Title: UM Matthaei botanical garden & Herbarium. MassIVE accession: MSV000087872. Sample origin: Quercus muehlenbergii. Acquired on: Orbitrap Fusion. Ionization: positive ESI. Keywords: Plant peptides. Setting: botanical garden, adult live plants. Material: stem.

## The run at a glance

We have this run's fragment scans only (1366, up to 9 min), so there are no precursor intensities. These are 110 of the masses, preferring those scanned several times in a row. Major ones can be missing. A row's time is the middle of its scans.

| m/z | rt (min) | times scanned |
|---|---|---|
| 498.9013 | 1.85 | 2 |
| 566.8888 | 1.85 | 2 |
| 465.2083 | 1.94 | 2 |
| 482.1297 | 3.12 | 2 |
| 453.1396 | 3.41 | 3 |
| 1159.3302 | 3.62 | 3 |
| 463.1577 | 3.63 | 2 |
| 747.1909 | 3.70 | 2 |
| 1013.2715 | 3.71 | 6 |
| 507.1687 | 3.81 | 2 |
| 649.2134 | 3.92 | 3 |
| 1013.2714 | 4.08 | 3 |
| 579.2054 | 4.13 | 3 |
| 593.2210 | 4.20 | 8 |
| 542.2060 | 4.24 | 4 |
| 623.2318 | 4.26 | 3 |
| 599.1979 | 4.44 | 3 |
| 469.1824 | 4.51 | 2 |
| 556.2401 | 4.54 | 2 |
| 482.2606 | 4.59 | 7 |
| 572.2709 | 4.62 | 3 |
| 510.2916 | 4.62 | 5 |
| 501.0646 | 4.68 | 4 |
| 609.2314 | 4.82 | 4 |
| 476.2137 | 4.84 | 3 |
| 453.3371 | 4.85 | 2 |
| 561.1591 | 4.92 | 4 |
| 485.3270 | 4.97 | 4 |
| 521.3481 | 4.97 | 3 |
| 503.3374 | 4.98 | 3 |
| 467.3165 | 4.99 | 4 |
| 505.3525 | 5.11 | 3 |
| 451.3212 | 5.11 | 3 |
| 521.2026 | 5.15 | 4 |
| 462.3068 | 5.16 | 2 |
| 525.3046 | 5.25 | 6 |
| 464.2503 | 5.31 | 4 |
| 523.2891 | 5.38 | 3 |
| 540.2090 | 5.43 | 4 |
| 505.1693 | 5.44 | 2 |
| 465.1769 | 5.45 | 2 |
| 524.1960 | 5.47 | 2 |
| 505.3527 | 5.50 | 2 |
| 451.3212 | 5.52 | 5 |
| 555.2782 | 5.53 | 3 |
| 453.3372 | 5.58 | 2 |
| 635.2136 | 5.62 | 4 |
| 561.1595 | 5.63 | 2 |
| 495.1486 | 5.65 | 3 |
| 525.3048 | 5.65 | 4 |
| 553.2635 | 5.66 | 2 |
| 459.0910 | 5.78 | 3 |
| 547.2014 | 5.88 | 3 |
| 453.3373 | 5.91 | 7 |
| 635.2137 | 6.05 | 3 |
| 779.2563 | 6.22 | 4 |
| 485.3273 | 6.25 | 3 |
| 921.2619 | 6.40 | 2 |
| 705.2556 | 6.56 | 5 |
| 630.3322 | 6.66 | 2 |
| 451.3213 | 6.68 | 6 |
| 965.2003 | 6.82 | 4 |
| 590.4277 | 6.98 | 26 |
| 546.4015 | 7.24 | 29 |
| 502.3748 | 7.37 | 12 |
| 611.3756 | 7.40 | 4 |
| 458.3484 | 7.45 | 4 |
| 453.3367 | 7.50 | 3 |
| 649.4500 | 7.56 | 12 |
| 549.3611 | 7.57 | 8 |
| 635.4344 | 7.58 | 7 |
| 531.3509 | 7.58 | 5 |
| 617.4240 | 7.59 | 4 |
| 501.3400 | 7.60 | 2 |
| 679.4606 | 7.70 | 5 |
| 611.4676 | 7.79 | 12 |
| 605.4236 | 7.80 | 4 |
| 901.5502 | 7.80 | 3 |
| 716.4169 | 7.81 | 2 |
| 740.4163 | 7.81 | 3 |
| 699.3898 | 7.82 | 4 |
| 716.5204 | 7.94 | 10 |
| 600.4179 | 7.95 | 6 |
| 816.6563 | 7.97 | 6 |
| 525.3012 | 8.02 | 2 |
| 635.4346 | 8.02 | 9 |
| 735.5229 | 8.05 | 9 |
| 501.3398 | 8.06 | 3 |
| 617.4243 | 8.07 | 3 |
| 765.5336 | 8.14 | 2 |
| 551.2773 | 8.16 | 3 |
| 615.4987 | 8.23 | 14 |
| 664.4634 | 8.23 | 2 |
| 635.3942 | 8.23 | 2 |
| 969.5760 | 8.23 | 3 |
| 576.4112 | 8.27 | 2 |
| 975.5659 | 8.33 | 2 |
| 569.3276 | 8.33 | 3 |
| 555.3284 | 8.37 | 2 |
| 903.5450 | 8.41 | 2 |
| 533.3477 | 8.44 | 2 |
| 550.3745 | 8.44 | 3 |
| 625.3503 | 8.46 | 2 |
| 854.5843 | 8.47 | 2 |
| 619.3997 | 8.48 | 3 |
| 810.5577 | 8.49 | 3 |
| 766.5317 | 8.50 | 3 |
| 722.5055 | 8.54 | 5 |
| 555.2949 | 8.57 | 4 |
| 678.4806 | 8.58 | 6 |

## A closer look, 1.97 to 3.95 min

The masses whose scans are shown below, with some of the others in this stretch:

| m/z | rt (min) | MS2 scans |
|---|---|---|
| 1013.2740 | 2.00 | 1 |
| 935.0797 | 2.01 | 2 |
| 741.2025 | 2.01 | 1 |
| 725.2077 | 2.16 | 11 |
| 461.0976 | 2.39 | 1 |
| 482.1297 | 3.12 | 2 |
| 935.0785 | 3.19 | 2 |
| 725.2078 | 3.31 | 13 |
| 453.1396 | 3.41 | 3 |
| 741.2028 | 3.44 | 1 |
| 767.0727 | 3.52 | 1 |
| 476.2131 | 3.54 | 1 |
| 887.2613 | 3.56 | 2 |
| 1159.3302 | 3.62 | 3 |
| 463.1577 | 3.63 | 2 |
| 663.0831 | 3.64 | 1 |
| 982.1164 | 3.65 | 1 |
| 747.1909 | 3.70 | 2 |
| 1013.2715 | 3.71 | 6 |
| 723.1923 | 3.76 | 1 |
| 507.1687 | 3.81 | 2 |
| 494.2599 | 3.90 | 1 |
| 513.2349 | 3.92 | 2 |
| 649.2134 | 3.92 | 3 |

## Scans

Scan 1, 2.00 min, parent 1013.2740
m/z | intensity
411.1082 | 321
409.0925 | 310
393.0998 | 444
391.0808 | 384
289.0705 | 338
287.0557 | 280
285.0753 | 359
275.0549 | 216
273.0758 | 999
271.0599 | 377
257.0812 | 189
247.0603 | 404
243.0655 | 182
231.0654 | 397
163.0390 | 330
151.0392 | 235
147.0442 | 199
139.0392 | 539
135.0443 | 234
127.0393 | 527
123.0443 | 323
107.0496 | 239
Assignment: Peaks explained: 273.0758 C15H13O5+, 247.0603 C13H11O5+, 139.0392 C7H7O3+, 127.0393 C6H7O3+. Ion C51H49O22+, likely [M+H]+ of C51H48O22; structure open. Likely class: Flavonoids.

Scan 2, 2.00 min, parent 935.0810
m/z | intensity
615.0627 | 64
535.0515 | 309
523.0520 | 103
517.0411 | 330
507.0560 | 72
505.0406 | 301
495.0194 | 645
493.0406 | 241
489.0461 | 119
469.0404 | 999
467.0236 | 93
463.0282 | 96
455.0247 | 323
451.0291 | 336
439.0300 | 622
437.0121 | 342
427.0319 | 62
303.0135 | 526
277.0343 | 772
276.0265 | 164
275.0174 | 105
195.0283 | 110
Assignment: Assigned product ions: 535.0515 C26H15O13+, 505.0406 C25H13O12+, 469.0404 C22H13O12+, 455.0247 C21H11O12+, 439.0300 C21H11O11+, 277.0343 C13H9O7+. Ion C41H27O26+, likely [M+H]+ of C41H26O26; structure open. Likely class: Tannins.
Structure candidates for C41H26O26 [M+H]+, most likely first: 0.48 Castalagin, O=C1OCC2OC(=O)c3cc(O)c(O)c(O)c3-c3c(O)c(O)c(O)c4c3C(=O)OC(C2OC(=O)c2cc(O)c(O)c(O)c2-c2c1cc(O)c(O)c2O)C1OC(=O)c2c-4c(O)c(O)c(O)c2C1O | 0.06 O=C1OCC2OC(=O)c3cc(O)c(O)c(O)c3-c3c(O)c(O)c(O)c4c3C(=O)OC(C2OC(=O)c2cc(O)c(O)c(O)c2-c2cc1c(O)c(O)c2O)C1OC(=O)c2c-4c(O)c(O)c(O)c2C1O | 0.04 O=C1OC2C(COC(=O)c3cc(O)c(O)c(O)c3-c3cc1c(O)c(O)c3O)OC(=O)c1cc(O)c(O)c(O)c1-c1c(O)c(O)c(O)c3c1C(=O)OC2C1OC(=O)c2c-3c(O)c(O)c(O)c2C1O | 0.42 something else

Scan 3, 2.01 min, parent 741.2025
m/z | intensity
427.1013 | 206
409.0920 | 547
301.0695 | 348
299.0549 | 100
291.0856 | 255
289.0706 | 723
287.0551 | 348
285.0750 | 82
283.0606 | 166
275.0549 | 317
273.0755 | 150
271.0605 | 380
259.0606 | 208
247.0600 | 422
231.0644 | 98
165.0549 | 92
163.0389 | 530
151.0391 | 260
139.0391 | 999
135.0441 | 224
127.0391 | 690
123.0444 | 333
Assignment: Fragment formulas: 409.0920 C22H17O8+, 289.0706 C15H13O6+, 247.0600 C13H11O5+, 163.0389 C9H7O3+, 139.0391 C7H7O3+, 127.0391 C6H7O3+. Ion C36H37O17+, likely [M+H]+ of C36H36O17; structure open. Likely class: Flavonoids.
Structure candidates for C36H36O17 [M+H]+, most likely first: 0.06 7-O-Glucopyranosylcatechin-(4alpha->8)-catechin, OCC1OC(Oc2cc(O)c3c(c2)OC(c2ccc(O)c(O)c2)C(O)C3c2c(O)cc(O)c3c2OC(c2ccc(O)c(O)c2)C(O)C3)C(O)C(O)C1O | 0.05 OCC1OC(OC2C(c3ccc(O)c(O)c3)Oc3cc(O)cc(O)c3C2c2c(O)cc(O)c3c2OC(c2ccc(O)c(O)c2)C(O)C3)C(O)C(O)C1O | 0.89 something else

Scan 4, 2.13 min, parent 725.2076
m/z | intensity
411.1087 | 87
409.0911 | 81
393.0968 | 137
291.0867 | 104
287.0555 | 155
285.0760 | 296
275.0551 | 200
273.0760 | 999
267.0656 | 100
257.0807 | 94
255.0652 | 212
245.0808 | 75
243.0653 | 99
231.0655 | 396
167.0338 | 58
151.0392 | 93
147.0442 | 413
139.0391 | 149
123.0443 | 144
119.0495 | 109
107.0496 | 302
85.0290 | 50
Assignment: Assigned product ions: 273.0760 C15H13O5+, 231.0655 C13H11O4+, 147.0442 C9H7O2+. Ion C36H37O16+, likely [M+H]+ of C36H36O16; structure open.
Structure candidates for C36H36O16 [M+H]+, most likely first: 0.09 OCC1OC(OC2Cc3c(O)cc(O)c(C4c5c(O)cc(O)cc5OC(c5ccc(O)cc5)C4O)c3OC2c2ccc(O)c(O)c2)C(O)C(O)C1O | 0.04 OCC1OC(OC2C(c3ccc(O)cc3)Oc3cc(O)cc(O)c3C2c2c(O)cc(O)c3c2OC(c2ccc(O)c(O)c2)C(O)C3)C(O)C(O)C1O | 0.87 something else

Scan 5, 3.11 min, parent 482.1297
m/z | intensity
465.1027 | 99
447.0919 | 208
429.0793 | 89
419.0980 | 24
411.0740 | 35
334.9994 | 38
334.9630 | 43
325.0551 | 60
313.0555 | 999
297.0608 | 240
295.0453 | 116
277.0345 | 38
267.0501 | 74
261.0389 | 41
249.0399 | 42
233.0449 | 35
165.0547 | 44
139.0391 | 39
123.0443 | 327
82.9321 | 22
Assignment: Ion C21H24NO12+, likely [M+NH4]+ of C21H20O12; structure open. Likely class: Flavonoids.

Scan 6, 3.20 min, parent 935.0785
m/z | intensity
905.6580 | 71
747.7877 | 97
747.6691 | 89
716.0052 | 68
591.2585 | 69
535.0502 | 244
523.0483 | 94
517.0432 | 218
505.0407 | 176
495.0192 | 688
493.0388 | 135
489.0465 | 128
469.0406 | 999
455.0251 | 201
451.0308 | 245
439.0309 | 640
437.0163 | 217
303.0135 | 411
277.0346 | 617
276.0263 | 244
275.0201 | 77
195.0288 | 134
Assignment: Fragment formulas: 469.0406 C22H13O12+, 439.0309 C21H11O11+, 277.0346 C13H9O7+. Ion C41H27O26+, likely [M+H]+ of C41H26O26; structure open. Likely class: Tannins.
Structure candidates for C41H26O26 [M+H]+, most likely first: 0.48 Castalagin, O=C1OCC2OC(=O)c3cc(O)c(O)c(O)c3-c3c(O)c(O)c(O)c4c3C(=O)OC(C2OC(=O)c2cc(O)c(O)c(O)c2-c2c1cc(O)c(O)c2O)C1OC(=O)c2c-4c(O)c(O)c(O)c2C1O | 0.06 O=C1OCC2OC(=O)c3cc(O)c(O)c(O)c3-c3c(O)c(O)c(O)c4c3C(=O)OC(C2OC(=O)c2cc(O)c(O)c(O)c2-c2cc1c(O)c(O)c2O)C1OC(=O)c2c-4c(O)c(O)c(O)c2C1O | 0.04 O=C1OC2C(COC(=O)c3cc(O)c(O)c(O)c3-c3cc1c(O)c(O)c3O)OC(=O)c1cc(O)c(O)c(O)c1-c1c(O)c(O)c(O)c3c1C(=O)OC2C1OC(=O)c2c-3c(O)c(O)c(O)c2C1O | 0.42 something else

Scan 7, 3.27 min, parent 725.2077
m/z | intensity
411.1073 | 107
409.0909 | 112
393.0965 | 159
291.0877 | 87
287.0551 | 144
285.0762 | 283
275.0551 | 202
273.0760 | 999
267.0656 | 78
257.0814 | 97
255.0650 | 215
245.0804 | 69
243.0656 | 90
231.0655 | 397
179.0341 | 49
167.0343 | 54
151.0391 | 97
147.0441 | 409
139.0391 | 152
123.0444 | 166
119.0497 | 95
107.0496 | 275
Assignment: Fragment formulas: 273.0760 C15H13O5+, 147.0441 C9H7O2+. Ion C36H37O16+, likely [M+H]+ of C36H36O16; structure open. Likely class: Flavonoids.
Structure candidates for C36H36O16 [M+H]+, most likely first: 0.09 OCC1OC(OC2Cc3c(O)cc(O)c(C4c5c(O)cc(O)cc5OC(c5ccc(O)cc5)C4O)c3OC2c2ccc(O)c(O)c2)C(O)C(O)C1O | 0.04 OCC1OC(OC2C(c3ccc(O)cc3)Oc3cc(O)cc(O)c3C2c2c(O)cc(O)c3c2OC(c2ccc(O)c(O)c2)C(O)C3)C(O)C(O)C1O | 0.87 something else

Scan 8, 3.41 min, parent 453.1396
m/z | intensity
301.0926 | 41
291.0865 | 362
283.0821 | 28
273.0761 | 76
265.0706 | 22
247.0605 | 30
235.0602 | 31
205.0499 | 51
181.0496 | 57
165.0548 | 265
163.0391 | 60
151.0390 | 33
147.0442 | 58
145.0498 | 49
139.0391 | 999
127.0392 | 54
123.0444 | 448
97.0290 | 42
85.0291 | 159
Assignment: Ion C21H25O11+, likely [M+H]+ of C21H24O11; structure open.
Structure candidates for C21H24O11 [M+H]+, most likely first: 0.50 Catechin 7-O-glucopyranoside, OCC1OC(Oc2cc(O)c3c(c2)OC(c2ccc(O)c(O)c2)C(O)C3)C(O)C(O)C1O | 0.17 Catechin-5-O-glucoside, OCC1OC(Oc2cc(O)cc3c2CC(O)C(c2ccc(O)c(O)c2)O3)C(O)C(O)C1O | 0.07 Catechin 4'-O-glucopyranoside, OCC1OC(Oc2ccc(C3Oc4cc(O)cc(O)c4CC3O)cc2O)C(O)C(O)C1O | 0.05 Catechin 3'-glucoside, OCC1OC(Oc2cc(C3Oc4cc(O)cc(O)c4CC3O)ccc2O)C(O)C(O)C1O | 0.21 something else

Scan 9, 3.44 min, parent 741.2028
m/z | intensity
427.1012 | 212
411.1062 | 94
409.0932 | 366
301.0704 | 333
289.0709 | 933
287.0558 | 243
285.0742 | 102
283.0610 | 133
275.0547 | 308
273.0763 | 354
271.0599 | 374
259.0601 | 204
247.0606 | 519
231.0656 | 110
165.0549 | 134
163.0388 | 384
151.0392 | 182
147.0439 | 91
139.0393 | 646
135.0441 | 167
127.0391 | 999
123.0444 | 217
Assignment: Assigned ions: 289.0709 C15H13O6+, 127.0391 C6H7O3+. Ion C36H37O17+, likely [M+H]+ of C36H36O17; structure open. Likely class: Flavonoids.
Structure candidates for C36H36O17 [M+H]+, most likely first: 0.06 7-O-Glucopyranosylcatechin-(4alpha->8)-catechin, OCC1OC(Oc2cc(O)c3c(c2)OC(c2ccc(O)c(O)c2)C(O)C3c2c(O)cc(O)c3c2OC(c2ccc(O)c(O)c2)C(O)C3)C(O)C(O)C1O | 0.05 OCC1OC(OC2C(c3ccc(O)c(O)c3)Oc3cc(O)cc(O)c3C2c2c(O)cc(O)c3c2OC(c2ccc(O)c(O)c2)C(O)C3)C(O)C(O)C1O | 0.89 something else

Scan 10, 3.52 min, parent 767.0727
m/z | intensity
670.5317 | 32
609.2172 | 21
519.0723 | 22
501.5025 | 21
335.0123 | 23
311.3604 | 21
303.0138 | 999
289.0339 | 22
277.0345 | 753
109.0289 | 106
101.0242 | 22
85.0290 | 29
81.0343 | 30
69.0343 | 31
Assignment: Fragment formulas: 277.0345 C13H9O7+, 109.0289 C6H5O2+. Tentative composition C34H23O21+. Likely class: Tannins.

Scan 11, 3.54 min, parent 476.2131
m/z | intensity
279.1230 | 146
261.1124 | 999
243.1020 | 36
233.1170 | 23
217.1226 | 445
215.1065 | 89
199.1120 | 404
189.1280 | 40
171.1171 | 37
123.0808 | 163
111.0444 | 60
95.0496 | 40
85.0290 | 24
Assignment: Assigned product ions: 261.1124 C15H17O4+, 217.1226 C14H17O2+. Ion C21H34NO11+, likely [M+NH4]+ of C21H30O11; structure open. Likely class: Prenol lipids.
Structure candidates for C21H30O11 [M+NH4]+, most likely first: 0.15 CC(C=CC1(O)C2(C)CC(OC3OC(CO)C(O)C(O)C3O)CC1(C)C(=O)O2)=CC(=O)O | 0.10 CC(C=CC1(O)C2(C)CC(OCC3OC(O)C(O)C(O)C3O)CC1(C)C(=O)O2)=CC(=O)O | 0.06 CC1C(OC2OC(CO)C(O)C(O)C2O)CCC2(C)C(O)c3ccoc3C(O)(C(=O)O)C12 | 0.69 something else

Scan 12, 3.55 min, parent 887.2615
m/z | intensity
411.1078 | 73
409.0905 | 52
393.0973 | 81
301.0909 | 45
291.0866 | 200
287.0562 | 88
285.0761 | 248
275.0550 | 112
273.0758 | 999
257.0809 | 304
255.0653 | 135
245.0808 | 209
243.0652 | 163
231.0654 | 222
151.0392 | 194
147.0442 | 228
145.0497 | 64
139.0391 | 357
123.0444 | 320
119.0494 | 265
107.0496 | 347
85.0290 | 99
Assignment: Composition C42H47O21+; not identified further. Likely class: Flavonoids.

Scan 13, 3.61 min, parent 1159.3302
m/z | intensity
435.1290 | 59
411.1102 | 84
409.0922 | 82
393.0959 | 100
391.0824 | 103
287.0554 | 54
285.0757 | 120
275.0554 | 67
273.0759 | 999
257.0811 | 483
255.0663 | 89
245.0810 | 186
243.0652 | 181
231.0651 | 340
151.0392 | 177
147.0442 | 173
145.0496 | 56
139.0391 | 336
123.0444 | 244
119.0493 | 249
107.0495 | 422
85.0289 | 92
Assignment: Peaks explained: 273.0759 C15H13O5+, 257.0811 C15H13O4+, 231.0651 C13H11O4+, 139.0391 C7H7O3+, 119.0493 C8H7O+, 107.0495 C7H7O+. Tentative composition C57H59O26+.

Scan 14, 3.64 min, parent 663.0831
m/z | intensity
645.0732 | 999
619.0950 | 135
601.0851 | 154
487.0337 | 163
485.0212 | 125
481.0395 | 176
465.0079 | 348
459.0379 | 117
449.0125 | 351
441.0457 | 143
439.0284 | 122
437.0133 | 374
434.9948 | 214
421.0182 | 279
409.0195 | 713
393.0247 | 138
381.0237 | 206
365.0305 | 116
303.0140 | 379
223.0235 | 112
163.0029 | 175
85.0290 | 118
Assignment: Peaks explained: 645.0732 C28H21O18+, 481.0395 C23H13O12+. Tentative composition C28H23O19+.

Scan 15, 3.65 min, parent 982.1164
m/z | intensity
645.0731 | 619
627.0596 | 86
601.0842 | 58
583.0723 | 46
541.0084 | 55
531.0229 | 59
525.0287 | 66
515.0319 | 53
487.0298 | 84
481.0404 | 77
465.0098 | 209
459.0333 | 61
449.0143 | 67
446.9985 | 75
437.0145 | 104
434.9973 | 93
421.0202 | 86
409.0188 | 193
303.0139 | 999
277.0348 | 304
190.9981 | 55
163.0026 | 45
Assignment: Fragment formulas: 645.0731 C28H21O18+, 481.0404 C23H13O12+, 277.0348 C13H9O7+. Ion C42H32NO27+, likely [M+NH4]+ of C42H28O27; structure open. Likely class: Tannins.

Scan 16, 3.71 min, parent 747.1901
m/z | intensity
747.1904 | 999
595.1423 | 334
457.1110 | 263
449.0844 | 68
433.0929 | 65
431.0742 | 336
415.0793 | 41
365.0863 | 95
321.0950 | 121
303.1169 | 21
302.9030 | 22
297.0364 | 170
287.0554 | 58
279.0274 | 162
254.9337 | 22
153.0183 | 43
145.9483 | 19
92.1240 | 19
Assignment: Fragments: 431.0742 C22H16NaO8+, 297.0364 C14H10NaO6+, 279.0274 C14H8NaO5+. Ion C36H36NaO16+, likely [M+Na]+ of C36H36O16; structure open. Likely class: Flavonoids.
Structure candidates for C36H36O16 [M+Na]+, most likely first: 0.10 CC1OC(OC2C(c3ccc(O)c(O)c3)Oc3cc(O)cc(O)c3C2c2c(O)cc(O)c3c2OC(c2ccc(O)c(O)c2)C(O)C3)C(O)C(O)C1O | 0.90 something else

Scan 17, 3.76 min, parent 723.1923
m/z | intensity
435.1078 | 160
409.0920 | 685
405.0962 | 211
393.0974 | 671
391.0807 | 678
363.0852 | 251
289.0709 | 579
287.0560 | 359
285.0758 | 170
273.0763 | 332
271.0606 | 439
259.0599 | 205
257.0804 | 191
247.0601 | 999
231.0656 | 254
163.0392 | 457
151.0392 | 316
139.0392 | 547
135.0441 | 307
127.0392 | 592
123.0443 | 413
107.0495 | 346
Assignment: Ion C36H35O16+, likely [M+H]+ of C36H34O16; structure open. Likely class: Flavonoids.
Structure candidates for C36H34O16 [M+H]+, most likely first: 0.21 OCC1OC(OC2=Cc3c(O)cc(O)c(C4c5c(O)cc(O)cc5OC(c5ccc(O)c(O)c5)C4O)c3OC2c2ccc(O)cc2)C(O)C(O)C1O | 0.79 something else

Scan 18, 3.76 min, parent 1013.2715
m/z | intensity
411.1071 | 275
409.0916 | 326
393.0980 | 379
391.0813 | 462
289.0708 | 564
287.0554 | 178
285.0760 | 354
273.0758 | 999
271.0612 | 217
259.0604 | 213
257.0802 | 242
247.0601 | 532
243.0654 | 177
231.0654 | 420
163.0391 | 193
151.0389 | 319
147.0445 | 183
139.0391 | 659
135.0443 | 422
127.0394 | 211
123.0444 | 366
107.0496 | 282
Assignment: Fragments: 391.0813 C22H15O7+, 289.0708 C15H13O6+, 273.0758 C15H13O5+, 247.0601 C13H11O5+, 139.0391 C7H7O3+, 135.0443 C8H7O2+. Ion C51H49O22+, likely [M+H]+ of C51H48O22; structure open. Likely class: Flavonoids.

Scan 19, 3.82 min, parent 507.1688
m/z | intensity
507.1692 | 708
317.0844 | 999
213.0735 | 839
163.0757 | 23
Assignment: Peaks explained: 317.0844 C11H18NaO9+, 213.0735 C8H14NaO5+. Ion C19H32NaO14+, likely [M+Na]+ of C19H32O14; structure open.

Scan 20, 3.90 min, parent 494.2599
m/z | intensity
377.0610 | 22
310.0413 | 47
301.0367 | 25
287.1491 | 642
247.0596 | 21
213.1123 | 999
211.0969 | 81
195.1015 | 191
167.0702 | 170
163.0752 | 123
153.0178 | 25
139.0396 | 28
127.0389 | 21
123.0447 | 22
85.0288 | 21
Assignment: Assigned product ions: 287.1491 C14H23O6+, 213.1123 C11H17O4+. Ion C22H40NO11+, likely [M+NH4]+ of C22H36O11; structure open.

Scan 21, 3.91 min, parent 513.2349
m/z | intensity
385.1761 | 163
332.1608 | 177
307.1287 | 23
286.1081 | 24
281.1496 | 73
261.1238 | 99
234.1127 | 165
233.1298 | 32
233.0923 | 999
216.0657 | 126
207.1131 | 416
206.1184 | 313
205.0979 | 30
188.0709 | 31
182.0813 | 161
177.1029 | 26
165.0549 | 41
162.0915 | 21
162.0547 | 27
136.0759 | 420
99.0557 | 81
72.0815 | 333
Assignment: Assigned ions: 332.1608 C17H22N3O4+, 233.0923 C12H13N2O3+, 207.1131 C11H15N2O2+, 206.1184 C12H16NO2+, 136.0759 C8H10NO+, 72.0815 C4H10N+. Ion C26H33N4O7+, likely [M+H]+ of C26H32N4O7; structure open.

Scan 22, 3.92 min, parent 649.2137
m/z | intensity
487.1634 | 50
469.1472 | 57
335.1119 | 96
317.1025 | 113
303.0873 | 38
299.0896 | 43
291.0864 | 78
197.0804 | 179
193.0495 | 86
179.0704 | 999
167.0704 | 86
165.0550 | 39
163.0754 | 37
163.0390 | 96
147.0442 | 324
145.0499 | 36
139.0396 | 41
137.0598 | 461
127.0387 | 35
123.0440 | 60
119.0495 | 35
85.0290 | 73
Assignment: Fragment formulas: 317.1025 C17H17O6+, 197.0804 C10H13O4+, 179.0704 C10H11O3+, 163.0390 C9H7O3+, 147.0442 C9H7O2+, 137.0598 C8H9O2+. Tentatively COc1cc(C(c2c(O)cc(O)c3c2OC(c2ccc(O)c(O)c2)C(O)C3)C(CO)OC2OC(CO)C(O)C(O)C2O)ccc1O or a related isomer (C31H36O15, [M+H]+).

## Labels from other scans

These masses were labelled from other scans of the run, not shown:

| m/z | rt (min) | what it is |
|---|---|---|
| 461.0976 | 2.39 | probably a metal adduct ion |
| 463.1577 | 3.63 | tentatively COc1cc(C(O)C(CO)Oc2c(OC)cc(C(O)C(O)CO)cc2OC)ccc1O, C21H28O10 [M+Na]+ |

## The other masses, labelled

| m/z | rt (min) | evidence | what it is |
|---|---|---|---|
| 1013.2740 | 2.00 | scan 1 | probably C51H48O22 [M+H]+ |
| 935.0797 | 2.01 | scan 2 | probably C41H26O26 [M+H]+ |
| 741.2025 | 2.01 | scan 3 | probably C36H36O17 [M+H]+ |
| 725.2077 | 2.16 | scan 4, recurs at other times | probably C36H36O16 [M+H]+ (perhaps background, or a peak's tail) |
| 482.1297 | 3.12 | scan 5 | probably C21H20O12 [M+NH4]+ |
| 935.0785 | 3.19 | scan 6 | probably C41H26O26 [M+H]+ |
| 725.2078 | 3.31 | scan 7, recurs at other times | probably C36H36O16 [M+H]+ (perhaps background, or a peak's tail) |
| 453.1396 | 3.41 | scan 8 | probably C21H24O11 [M+H]+ |
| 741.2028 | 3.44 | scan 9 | probably C36H36O17 [M+H]+ |
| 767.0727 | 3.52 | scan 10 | tentatively C34H23O21+ |
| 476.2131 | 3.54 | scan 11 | probably C21H30O11 [M+NH4]+ |
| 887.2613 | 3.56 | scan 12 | C42H47O21+ |
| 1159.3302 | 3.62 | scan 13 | tentatively C57H59O26+ |
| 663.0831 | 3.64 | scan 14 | tentatively C28H23O19+ |
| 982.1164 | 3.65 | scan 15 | probably C42H28O27 [M+NH4]+ |
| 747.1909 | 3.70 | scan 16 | probably C36H36O16 [M+Na]+ |
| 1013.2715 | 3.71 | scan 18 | probably C51H48O22 [M+H]+ |
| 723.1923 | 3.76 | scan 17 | probably C36H34O16 [M+H]+ |
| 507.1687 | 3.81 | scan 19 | probably C19H32O14 [M+Na]+ |
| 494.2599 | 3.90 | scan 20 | probably C22H36O11 [M+NH4]+ |
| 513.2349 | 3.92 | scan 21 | probably C26H32N4O7 [M+H]+ |
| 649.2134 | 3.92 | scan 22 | tentatively COc1cc(C(c2c(O)cc(O)c3c2OC(c2ccc(O)c(O)c2)C(O)C3)C(CO)OC2OC(CO)C(O)C(O)C2O)ccc1O or an isomer, C31H36O15 [M+H]+ |